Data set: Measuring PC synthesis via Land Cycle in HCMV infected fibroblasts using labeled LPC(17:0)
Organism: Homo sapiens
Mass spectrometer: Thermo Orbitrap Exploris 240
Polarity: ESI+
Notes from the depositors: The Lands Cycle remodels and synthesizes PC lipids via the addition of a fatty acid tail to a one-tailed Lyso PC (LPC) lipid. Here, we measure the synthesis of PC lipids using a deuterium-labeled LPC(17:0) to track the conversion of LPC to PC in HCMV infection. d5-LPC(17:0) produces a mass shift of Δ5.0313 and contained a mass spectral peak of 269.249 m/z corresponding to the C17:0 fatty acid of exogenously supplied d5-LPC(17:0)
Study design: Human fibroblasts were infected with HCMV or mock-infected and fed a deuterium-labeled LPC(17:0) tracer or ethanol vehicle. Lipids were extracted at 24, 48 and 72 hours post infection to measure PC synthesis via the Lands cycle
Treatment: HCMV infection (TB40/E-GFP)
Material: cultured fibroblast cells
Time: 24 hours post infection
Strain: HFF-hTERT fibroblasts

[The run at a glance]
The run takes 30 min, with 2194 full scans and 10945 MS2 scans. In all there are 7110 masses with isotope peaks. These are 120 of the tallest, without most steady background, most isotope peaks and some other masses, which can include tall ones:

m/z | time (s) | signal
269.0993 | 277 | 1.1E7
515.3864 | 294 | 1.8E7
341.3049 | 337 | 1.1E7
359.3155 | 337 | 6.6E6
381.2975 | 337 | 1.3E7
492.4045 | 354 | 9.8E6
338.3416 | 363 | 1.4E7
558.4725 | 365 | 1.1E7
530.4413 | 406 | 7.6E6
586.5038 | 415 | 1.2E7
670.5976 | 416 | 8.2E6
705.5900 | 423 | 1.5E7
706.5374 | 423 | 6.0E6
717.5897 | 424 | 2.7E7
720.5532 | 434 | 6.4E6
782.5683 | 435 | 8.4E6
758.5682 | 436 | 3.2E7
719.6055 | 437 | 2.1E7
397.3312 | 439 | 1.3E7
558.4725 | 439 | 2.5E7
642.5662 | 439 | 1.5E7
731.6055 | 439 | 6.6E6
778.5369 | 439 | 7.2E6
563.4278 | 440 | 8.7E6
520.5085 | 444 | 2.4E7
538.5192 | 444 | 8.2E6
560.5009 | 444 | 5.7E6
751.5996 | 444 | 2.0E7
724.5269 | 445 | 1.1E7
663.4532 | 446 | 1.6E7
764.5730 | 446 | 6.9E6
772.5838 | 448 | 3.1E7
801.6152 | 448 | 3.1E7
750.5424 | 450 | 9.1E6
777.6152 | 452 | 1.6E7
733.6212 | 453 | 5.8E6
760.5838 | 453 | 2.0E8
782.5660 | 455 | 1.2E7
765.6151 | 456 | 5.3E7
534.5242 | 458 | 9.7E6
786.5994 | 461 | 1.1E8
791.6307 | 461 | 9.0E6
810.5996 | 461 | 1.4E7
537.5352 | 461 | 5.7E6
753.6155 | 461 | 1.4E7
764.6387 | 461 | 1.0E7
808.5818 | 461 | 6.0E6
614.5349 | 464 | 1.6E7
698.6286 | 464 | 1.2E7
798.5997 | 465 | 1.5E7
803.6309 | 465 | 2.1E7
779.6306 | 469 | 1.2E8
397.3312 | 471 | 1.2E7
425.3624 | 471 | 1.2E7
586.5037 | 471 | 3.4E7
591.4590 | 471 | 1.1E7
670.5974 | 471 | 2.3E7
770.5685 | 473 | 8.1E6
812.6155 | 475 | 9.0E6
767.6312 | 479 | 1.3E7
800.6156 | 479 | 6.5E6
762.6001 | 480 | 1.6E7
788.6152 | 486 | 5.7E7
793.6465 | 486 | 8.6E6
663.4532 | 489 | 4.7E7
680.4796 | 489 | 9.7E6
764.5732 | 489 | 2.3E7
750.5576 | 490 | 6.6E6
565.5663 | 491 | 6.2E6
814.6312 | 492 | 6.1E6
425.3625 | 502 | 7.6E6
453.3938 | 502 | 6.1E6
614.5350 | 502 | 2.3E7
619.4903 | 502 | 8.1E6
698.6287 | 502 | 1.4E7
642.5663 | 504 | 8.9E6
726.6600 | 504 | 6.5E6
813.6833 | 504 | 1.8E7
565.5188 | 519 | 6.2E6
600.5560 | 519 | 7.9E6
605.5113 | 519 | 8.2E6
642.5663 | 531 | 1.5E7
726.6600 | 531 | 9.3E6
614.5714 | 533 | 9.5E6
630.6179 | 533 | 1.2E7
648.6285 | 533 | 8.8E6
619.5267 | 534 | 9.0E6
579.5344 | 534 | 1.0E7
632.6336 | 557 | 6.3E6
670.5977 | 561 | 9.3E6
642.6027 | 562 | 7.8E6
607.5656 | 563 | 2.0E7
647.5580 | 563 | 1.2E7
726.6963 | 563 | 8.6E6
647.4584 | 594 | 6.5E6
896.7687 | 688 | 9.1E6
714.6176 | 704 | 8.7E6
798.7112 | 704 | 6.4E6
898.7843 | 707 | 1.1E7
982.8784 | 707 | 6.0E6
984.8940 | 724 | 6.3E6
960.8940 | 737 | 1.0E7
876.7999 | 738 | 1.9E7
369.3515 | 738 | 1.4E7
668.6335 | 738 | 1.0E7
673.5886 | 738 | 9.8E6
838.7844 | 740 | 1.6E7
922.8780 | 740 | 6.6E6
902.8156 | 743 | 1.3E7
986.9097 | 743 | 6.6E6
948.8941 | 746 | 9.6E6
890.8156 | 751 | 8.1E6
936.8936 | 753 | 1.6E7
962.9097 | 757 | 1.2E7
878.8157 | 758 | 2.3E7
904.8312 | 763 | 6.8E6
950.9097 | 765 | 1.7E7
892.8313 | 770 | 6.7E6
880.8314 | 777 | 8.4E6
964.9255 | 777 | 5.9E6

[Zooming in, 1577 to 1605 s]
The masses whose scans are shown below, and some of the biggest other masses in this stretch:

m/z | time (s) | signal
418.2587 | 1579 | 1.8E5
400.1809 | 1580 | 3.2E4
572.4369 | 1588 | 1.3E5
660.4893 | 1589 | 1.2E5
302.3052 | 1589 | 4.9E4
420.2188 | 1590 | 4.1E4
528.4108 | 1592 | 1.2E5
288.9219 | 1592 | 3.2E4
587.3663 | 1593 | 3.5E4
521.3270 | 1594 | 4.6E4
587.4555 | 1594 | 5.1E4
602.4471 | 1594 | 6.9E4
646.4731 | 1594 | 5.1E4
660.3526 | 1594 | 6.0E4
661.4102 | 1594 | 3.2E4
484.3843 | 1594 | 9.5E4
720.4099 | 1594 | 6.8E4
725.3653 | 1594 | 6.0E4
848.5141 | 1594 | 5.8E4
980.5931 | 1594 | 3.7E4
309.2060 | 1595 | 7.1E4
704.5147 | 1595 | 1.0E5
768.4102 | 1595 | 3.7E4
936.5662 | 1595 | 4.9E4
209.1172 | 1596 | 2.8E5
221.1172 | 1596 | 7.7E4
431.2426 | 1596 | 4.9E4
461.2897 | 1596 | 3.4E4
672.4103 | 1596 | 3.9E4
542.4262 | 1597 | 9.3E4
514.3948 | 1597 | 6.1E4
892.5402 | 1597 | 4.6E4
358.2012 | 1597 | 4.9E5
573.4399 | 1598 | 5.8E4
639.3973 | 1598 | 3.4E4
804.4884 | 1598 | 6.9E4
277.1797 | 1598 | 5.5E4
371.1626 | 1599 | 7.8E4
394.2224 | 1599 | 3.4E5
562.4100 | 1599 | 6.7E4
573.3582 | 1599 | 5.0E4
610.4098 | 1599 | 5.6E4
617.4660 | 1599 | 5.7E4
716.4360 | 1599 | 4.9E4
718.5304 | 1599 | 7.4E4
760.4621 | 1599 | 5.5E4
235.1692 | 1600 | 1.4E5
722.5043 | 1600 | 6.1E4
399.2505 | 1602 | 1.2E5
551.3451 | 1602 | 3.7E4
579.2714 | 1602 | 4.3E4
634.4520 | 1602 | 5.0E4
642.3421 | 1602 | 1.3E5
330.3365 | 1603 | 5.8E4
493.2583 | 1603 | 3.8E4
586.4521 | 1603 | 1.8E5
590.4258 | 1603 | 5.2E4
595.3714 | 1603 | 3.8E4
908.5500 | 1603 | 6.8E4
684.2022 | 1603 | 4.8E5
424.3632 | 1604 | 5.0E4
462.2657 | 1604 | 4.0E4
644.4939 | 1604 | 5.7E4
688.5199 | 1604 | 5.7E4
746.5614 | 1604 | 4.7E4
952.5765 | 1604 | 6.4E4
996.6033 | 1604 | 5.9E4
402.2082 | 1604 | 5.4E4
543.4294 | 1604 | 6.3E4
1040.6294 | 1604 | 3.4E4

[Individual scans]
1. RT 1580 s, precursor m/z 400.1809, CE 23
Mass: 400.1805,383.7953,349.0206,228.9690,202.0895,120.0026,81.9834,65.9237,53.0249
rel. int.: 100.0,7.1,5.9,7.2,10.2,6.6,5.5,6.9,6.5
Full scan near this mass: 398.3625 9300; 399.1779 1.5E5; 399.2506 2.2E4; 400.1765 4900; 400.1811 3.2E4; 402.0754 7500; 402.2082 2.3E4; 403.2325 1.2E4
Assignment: Tentative composition C21H28NaO6+. What was isolated is the M+1 isotope of that ion.

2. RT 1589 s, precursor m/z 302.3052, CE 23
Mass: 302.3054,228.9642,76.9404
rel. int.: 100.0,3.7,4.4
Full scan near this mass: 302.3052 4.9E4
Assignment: Tentative composition C18H40NO2+. This scan alone may not settle the call.

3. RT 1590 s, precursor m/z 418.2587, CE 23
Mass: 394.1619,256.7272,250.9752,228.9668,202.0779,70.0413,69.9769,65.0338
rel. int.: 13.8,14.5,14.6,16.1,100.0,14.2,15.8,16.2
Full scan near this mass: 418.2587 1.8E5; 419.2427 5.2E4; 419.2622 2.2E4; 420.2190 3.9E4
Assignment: Tentative composition C24H36NO5+. This ion alone may not settle the call.
Peaks: 202.0779: C16H10+•

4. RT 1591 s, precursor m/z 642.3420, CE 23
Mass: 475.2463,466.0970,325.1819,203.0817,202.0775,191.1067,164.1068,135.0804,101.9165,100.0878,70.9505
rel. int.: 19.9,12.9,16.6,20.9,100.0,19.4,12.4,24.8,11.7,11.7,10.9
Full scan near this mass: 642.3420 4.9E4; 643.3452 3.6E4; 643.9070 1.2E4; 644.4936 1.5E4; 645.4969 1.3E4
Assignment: [M+NH4]+ of C39H44O7; best candidate, uncertain: CC(C)(c1ccc(OCC(O)COc2ccc(C(C)(C)c3ccc(OCC4CO4)cc3)cc2)cc1)c1ccc(OCC2CO2)cc1.
Peaks: 135.0804: C9H11O+; 164.1068: C10H14NO+; 191.1067: C12H15O2+; 202.0775: C16H10+•; 325.1819: C24H23N+•
Structure candidates for C39H44O7 [M+NH4]+, most likely first: 0.55 CC(C)(c1ccc(OCC(O)COc2ccc(C(C)(C)c3ccc(OCC4CO4)cc3)cc2)cc1)c1ccc(OCC2CO2)cc1; 0.45 something else

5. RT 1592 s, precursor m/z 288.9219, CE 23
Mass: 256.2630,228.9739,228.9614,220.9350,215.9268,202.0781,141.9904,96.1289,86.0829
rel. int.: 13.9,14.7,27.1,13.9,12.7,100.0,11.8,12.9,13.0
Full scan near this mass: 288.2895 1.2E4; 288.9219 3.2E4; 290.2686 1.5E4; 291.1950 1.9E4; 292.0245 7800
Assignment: Reads as inorganic or metal-containing ion. This scan alone may not settle the call.

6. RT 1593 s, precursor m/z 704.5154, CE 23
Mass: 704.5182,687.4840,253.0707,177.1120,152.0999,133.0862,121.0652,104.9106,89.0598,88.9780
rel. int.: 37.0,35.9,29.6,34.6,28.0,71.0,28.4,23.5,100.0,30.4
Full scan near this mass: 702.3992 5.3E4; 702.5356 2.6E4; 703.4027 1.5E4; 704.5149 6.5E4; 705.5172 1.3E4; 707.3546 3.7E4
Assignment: Tentative composition C34H74NO13+.
Peaks: 89.0598: C4H9O2+; 121.0652: C8H9O+; 133.0862: C6H13O3+; 177.1120: C8H17O4+; 253.0707: C12H13O6+; 704.5182: precursor
Structure candidates for C34H70O13 [M+NH4]+, most likely first: 0.13 CCCCCCCCCCOCCOCCOCCOCCOCCOCCOCCOCCOCCOCCOCCOCCO; 0.87 something else

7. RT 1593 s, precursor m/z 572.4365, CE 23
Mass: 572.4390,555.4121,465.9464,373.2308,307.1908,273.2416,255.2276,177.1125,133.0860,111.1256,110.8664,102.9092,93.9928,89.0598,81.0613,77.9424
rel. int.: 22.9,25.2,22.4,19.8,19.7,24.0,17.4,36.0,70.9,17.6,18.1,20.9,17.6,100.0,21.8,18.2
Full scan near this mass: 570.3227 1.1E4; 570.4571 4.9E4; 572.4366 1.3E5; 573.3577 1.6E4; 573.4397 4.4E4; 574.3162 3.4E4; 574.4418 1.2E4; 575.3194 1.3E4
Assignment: Tentative composition C28H62NO10+.
Peaks: 89.0598: C4H9O2+; 133.0860: C6H13O3+; 177.1125: C8H17O4+; 273.2416: C16H33O3+; 307.1908: C18H27O4+; 572.4390: precursor
Structure candidates for C28H58O10 [M+NH4]+, most likely first: 0.17 CCCCCCCCCCOCCOCCOCCOCCOCCOCCOCCOCCOCCO; 0.83 something else

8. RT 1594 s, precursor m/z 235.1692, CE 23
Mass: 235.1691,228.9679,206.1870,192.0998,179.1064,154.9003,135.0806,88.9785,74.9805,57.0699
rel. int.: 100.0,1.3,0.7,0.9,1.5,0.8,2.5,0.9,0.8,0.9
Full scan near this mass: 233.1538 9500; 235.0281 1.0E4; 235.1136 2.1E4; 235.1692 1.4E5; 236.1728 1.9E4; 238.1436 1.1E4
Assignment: C15H23O2+; most likely C15H22O2 as [M+H]+. No structure assigned.

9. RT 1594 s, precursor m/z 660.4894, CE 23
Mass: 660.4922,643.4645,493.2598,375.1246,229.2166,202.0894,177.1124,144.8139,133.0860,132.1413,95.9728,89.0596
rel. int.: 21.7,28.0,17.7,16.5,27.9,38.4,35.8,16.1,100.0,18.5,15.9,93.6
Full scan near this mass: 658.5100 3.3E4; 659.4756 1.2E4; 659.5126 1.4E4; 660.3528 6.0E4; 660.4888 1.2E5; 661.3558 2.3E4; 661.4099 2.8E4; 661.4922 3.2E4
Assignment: C32H70NO12+; most likely C32H66O12 as [M+NH4]+. No structure assigned.
Peaks: 89.0596: C4H9O2+; 133.0860: C6H13O3+; 177.1124: C8H17O4+; 229.2166: C14H29O2+; 643.4645: C32H67O12+ loss of NH3; 660.4922: precursor
Structure candidates for C32H66O12 [M+NH4]+, most likely first: 0.48 CCCCCCCCCCOCCOCCOCCOCCOCCOCCOCCOCCOCCOCCOCCO; 0.52 something else

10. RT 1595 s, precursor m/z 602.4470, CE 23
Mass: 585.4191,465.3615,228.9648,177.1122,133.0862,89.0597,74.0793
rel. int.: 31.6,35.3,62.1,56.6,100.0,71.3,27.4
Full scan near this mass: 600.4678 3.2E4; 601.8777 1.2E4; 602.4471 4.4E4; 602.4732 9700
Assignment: Tentative composition C29H64NO11+.
Peaks: 89.0597: C4H9O2+; 133.0862: C6H13O3+; 177.1122: C8H17O4+; 585.4191: C29H61O11+ loss of NH3
Structure candidates for C29H60O11 [M+NH4]+, most likely first: 0.11 CCCCCCCCCOCCOCCOCCOCCOCCOCCOCCOCCOCCOCCO; 0.89 something else

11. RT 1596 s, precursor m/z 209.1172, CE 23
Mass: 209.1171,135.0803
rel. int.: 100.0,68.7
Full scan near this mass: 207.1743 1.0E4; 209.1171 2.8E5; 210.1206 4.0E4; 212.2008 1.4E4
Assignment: C12H17O3+; most likely C12H16O3 as [M+H]+. No structure assigned.
Peaks: 135.0803: C9H11O+ loss of C3H6O2; 209.1171: precursor

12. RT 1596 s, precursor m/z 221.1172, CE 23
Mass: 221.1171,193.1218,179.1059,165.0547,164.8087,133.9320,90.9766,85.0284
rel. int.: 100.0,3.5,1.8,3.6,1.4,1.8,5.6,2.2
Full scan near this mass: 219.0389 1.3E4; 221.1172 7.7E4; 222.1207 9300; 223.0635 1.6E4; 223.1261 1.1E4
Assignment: The ion is C13H17O3+. This scan alone may not settle the call.
Peaks: 85.0284: C4H5O2+ loss of C9H12O; 165.0547: C9H9O3+ loss of C4H8; 179.1059: C11H15O2+ loss of C2H2O; 193.1218: C12H17O2+ loss of CO; 221.1171: precursor

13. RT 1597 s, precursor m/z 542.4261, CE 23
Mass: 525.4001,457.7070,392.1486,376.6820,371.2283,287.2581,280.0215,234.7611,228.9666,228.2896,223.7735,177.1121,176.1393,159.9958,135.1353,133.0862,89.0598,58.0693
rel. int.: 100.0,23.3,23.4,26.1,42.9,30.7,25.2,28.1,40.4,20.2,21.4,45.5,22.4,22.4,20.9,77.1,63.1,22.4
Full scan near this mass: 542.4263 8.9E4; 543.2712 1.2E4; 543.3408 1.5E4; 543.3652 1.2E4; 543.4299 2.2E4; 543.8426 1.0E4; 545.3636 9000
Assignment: Tentative composition C27H60NO9+.
Peaks: 89.0598: C4H9O2+; 133.0862: C6H13O3+; 177.1121: C8H17O4+; 287.2581: C17H35O3+; 371.2283: C16H35O9+ loss of C11H25N; 525.4001: C27H57O9+ loss of NH3
Structure candidates for C27H56O9 [M+NH4]+, most likely first: 0.17 CCCCCCCCCCCOCCOCCOCCOCCOCCOCCOCCOCCO; 0.83 something else

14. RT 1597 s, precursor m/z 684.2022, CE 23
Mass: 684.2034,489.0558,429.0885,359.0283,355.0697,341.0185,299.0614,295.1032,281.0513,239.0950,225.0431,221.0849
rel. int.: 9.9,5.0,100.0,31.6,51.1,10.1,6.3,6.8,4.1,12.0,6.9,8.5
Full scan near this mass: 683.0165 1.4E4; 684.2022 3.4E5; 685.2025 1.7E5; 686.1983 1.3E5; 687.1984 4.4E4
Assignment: Reads as siloxane background ion.

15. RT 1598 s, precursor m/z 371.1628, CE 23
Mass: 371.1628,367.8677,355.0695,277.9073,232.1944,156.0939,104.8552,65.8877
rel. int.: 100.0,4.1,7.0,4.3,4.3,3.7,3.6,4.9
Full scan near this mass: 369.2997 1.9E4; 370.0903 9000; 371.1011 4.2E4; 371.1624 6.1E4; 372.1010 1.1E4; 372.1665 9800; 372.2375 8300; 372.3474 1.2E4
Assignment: Reads as siloxane background ion. This scan alone may not settle the call.

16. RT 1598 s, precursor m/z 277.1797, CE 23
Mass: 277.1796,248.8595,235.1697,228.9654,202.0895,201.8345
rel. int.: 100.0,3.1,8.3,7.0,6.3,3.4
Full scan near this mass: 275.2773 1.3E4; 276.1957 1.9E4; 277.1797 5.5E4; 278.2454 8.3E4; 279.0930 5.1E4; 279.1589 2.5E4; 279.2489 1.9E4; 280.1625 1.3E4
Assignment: The ion is C17H25O3+.

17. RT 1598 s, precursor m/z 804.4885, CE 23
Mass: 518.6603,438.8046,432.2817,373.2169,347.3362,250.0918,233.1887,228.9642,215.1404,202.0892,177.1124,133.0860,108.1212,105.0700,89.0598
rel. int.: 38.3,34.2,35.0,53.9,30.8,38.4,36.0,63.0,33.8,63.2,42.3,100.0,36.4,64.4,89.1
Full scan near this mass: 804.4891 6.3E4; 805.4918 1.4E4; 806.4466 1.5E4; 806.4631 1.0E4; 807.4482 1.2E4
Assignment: Tentative composition C44H70NO12+.
Peaks: 105.0700: C8H9+; 250.0918: C9H16NO7+; 373.2169: C26H29O2+; 432.2817: C33H36+•

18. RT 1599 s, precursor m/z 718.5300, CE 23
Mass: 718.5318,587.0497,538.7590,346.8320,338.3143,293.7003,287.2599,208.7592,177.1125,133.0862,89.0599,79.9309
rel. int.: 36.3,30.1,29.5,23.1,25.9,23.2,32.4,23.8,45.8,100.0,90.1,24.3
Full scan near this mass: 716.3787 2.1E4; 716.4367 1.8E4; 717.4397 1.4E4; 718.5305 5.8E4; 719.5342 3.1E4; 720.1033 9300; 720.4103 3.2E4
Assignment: Tentative composition C35H76NO13+.
Peaks: 89.0599: C4H9O2+; 133.0862: C6H13O3+; 177.1125: C8H17O4+; 287.2599: C20H33N+•; 718.5318: precursor

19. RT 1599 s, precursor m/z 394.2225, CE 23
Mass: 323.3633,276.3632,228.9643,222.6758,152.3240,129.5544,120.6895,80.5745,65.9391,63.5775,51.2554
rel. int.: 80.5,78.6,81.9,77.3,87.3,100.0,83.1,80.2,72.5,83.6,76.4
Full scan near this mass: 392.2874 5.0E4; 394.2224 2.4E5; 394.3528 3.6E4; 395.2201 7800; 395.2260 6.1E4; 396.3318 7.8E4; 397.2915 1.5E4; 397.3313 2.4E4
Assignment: Tentative composition C21H32NO6+. This ion alone may not settle the call. Some main peaks are unassigned, so the spectrum may be mixed.

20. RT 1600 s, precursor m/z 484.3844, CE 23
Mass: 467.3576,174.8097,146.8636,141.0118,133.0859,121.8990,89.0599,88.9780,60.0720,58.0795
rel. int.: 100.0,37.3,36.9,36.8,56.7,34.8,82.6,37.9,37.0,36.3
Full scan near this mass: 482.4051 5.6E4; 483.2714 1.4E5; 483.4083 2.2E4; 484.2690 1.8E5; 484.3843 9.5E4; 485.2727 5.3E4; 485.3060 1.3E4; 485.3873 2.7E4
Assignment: Tentative composition C24H54NO8+. This scan alone may not settle the call. The spectrum may be mixed.

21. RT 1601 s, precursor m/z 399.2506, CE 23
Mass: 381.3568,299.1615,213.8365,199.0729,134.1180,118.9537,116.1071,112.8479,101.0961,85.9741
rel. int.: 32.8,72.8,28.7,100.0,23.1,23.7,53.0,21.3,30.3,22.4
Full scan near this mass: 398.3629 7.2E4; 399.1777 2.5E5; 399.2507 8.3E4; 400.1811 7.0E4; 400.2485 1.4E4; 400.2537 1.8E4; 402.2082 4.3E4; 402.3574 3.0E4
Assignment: [M+H]+ of C18H39O7P; best candidate, uncertain: Tri(butoxyethyl)phosphate, CCCCOCCOP(=O)(OCCOCCCC)OCCOCCCC. The spectrum may be mixed.
Peaks: 101.0961: C6H13O+; 118.9537: C2O4P+; 199.0729: C6H16O5P+; 299.1615: C12H28O6P+ loss of C6H12O
Structure candidates for C18H39O7P [M+H]+, most likely first: 0.80 Tri(butoxyethyl)phosphate, CCCCOCCOP(=O)(OCCOCCCC)OCCOCCCC; 0.08 tris[1-(2-methylpropoxy)ethyl] phosphate, CC(C)COC(C)OP(=O)(OC(C)OCC(C)C)OC(C)OCC(C)C; 0.03 tris(1-propoxypropyl) phosphate, CCCOC(CC)OP(=O)(OC(CC)OCCC)OC(CC)OCCC; 0.09 something else

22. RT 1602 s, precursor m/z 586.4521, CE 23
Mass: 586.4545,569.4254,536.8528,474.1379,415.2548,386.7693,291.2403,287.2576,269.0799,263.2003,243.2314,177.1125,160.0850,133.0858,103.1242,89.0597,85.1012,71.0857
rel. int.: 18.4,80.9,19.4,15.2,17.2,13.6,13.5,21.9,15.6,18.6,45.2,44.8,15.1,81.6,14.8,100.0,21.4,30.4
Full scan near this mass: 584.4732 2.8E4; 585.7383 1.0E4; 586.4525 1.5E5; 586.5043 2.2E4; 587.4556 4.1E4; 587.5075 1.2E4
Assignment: Tentatively CCCCCCCCCCCOCCOCCOCCOCCOCCOCCOCCOCCOCCO or a related isomer (C29H60O10, [M+NH4]+).
Peaks: 71.0857: C5H11+; 85.1012: C6H13+; 89.0597: C4H9O2+; 133.0858: C6H13O3+; 177.1125: C8H17O4+; 243.2314: C15H31O2+; 263.2003: C17H27O2+; 287.2576: C17H35O3+; 415.2548: C18H39O10+ loss of C11H25N; 569.4254: C29H61O10+ loss of NH3; 586.4545: precursor
Structure candidates for C29H60O10 [M+NH4]+, most likely first: 0.49 CCCCCCCCCCCOCCOCCOCCOCCOCCOCCOCCOCCOCCO; 0.51 something else

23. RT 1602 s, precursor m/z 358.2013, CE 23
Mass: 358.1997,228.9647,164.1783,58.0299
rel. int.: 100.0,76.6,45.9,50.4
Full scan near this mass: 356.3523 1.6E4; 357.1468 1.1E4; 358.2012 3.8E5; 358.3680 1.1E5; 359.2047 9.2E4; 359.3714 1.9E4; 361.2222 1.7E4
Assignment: Tentative composition C21H28NO4+.

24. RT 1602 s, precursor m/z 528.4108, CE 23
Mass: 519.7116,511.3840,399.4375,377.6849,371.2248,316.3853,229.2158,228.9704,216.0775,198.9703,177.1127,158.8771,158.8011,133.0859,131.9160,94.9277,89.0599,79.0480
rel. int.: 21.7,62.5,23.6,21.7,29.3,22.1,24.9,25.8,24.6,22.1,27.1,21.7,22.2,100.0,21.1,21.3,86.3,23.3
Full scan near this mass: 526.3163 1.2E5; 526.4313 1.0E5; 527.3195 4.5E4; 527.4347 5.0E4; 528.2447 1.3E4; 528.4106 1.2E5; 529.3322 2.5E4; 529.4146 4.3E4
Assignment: C26H58NO9+; most likely C26H54O9 as [M+NH4]+. No structure assigned.
Peaks: 89.0599: C4H9O2+; 133.0859: C6H13O3+; 177.1127: C8H17O4+; 229.2158: C14H29O2+; 511.3840: C26H55O9+ loss of NH3
Structure candidates for C26H54O9 [M+NH4]+, most likely first: 0.46 CCCCCCCCCCOCCOCCOCCOCCOCCOCCOCCOCCO; 0.54 something else

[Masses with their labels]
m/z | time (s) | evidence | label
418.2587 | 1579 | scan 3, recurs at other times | tentatively C24H36NO5+ (perhaps background, or a peak's tail)
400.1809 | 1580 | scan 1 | perhaps an isotope peak of C21H28NaO6+
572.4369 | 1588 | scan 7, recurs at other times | tentatively C28H62NO10+ (perhaps background, or a peak's tail)
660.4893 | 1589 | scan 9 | probably C32H66O12 [M+NH4]+
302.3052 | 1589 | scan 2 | tentatively C18H40NO2+
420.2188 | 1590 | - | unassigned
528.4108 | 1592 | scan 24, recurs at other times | probably C26H54O9 [M+NH4]+ (perhaps background, or a peak's tail)
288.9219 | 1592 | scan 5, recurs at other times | probably an inorganic or metal-containing ion (perhaps background, or a peak's tail)
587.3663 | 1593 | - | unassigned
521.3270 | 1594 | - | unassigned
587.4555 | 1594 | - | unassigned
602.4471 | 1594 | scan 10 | tentatively C29H64NO11+
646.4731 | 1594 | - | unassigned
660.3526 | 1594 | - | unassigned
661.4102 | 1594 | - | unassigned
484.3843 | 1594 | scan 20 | tentatively C24H54NO8+ (the spectrum may be mixed)
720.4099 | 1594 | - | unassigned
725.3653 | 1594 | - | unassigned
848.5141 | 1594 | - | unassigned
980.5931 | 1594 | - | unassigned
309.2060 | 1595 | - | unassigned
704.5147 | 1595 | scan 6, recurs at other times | tentatively C34H74NO13+ (perhaps background, or a peak's tail)
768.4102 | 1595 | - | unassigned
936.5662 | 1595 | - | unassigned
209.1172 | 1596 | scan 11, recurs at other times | probably C12H16O3 [M+H]+ (perhaps background, or a peak's tail)
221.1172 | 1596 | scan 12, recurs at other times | probably C13H17O3+ (perhaps background, or a peak's tail)
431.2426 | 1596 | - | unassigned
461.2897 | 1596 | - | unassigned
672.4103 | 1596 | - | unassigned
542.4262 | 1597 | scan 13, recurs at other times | tentatively C27H60NO9+ (perhaps background, or a peak's tail)
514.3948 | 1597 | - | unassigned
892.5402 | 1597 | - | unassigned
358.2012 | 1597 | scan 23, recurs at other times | tentatively C21H28NO4+ (perhaps background, or a peak's tail)
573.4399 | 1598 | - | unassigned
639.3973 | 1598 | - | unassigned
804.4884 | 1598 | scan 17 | tentatively C44H70NO12+
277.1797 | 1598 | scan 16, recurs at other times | probably C17H25O3+ (perhaps background, or a peak's tail)
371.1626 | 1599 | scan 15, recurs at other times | probably a siloxane background ion (perhaps background, or a peak's tail)
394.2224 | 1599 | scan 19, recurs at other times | tentatively C21H32NO6+ (the spectrum may be mixed) (perhaps background, or a peak's tail)
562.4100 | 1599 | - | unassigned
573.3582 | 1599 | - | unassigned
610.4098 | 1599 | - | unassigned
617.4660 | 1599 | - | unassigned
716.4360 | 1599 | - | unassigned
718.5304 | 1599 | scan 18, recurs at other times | tentatively C35H76NO13+ (perhaps background, or a peak's tail)
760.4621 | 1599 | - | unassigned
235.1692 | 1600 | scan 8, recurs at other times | probably C15H22O2 [M+H]+ (perhaps background, or a peak's tail)
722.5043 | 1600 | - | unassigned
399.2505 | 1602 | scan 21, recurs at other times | tentatively Tri(butoxyethyl)phosphate, C18H39O7P [M+H]+ (the spectrum may be mixed), usually a lab contaminant (perhaps background, or a peak's tail)
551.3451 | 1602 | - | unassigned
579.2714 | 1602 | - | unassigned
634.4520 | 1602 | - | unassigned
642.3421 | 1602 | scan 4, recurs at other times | tentatively CC(C)(c1ccc(OCC(O)COc2ccc(C(C)(C)c3ccc(OCC4CO4)cc3)cc2)cc1)c1ccc(OCC2CO2)cc1, C39H44O7 [M+NH4]+, usually a lab contaminant (perhaps background, or a peak's tail)
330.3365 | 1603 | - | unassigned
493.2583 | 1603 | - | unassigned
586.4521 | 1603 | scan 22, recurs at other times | tentatively CCCCCCCCCCCOCCOCCOCCOCCOCCOCCOCCOCCOCCO or an isomer, C29H60O10 [M+NH4]+, usually a lab contaminant (perhaps background, or a peak's tail)
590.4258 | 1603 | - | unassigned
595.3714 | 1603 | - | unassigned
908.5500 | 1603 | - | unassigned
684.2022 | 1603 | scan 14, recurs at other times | probably a siloxane background ion (perhaps background, or a peak's tail)
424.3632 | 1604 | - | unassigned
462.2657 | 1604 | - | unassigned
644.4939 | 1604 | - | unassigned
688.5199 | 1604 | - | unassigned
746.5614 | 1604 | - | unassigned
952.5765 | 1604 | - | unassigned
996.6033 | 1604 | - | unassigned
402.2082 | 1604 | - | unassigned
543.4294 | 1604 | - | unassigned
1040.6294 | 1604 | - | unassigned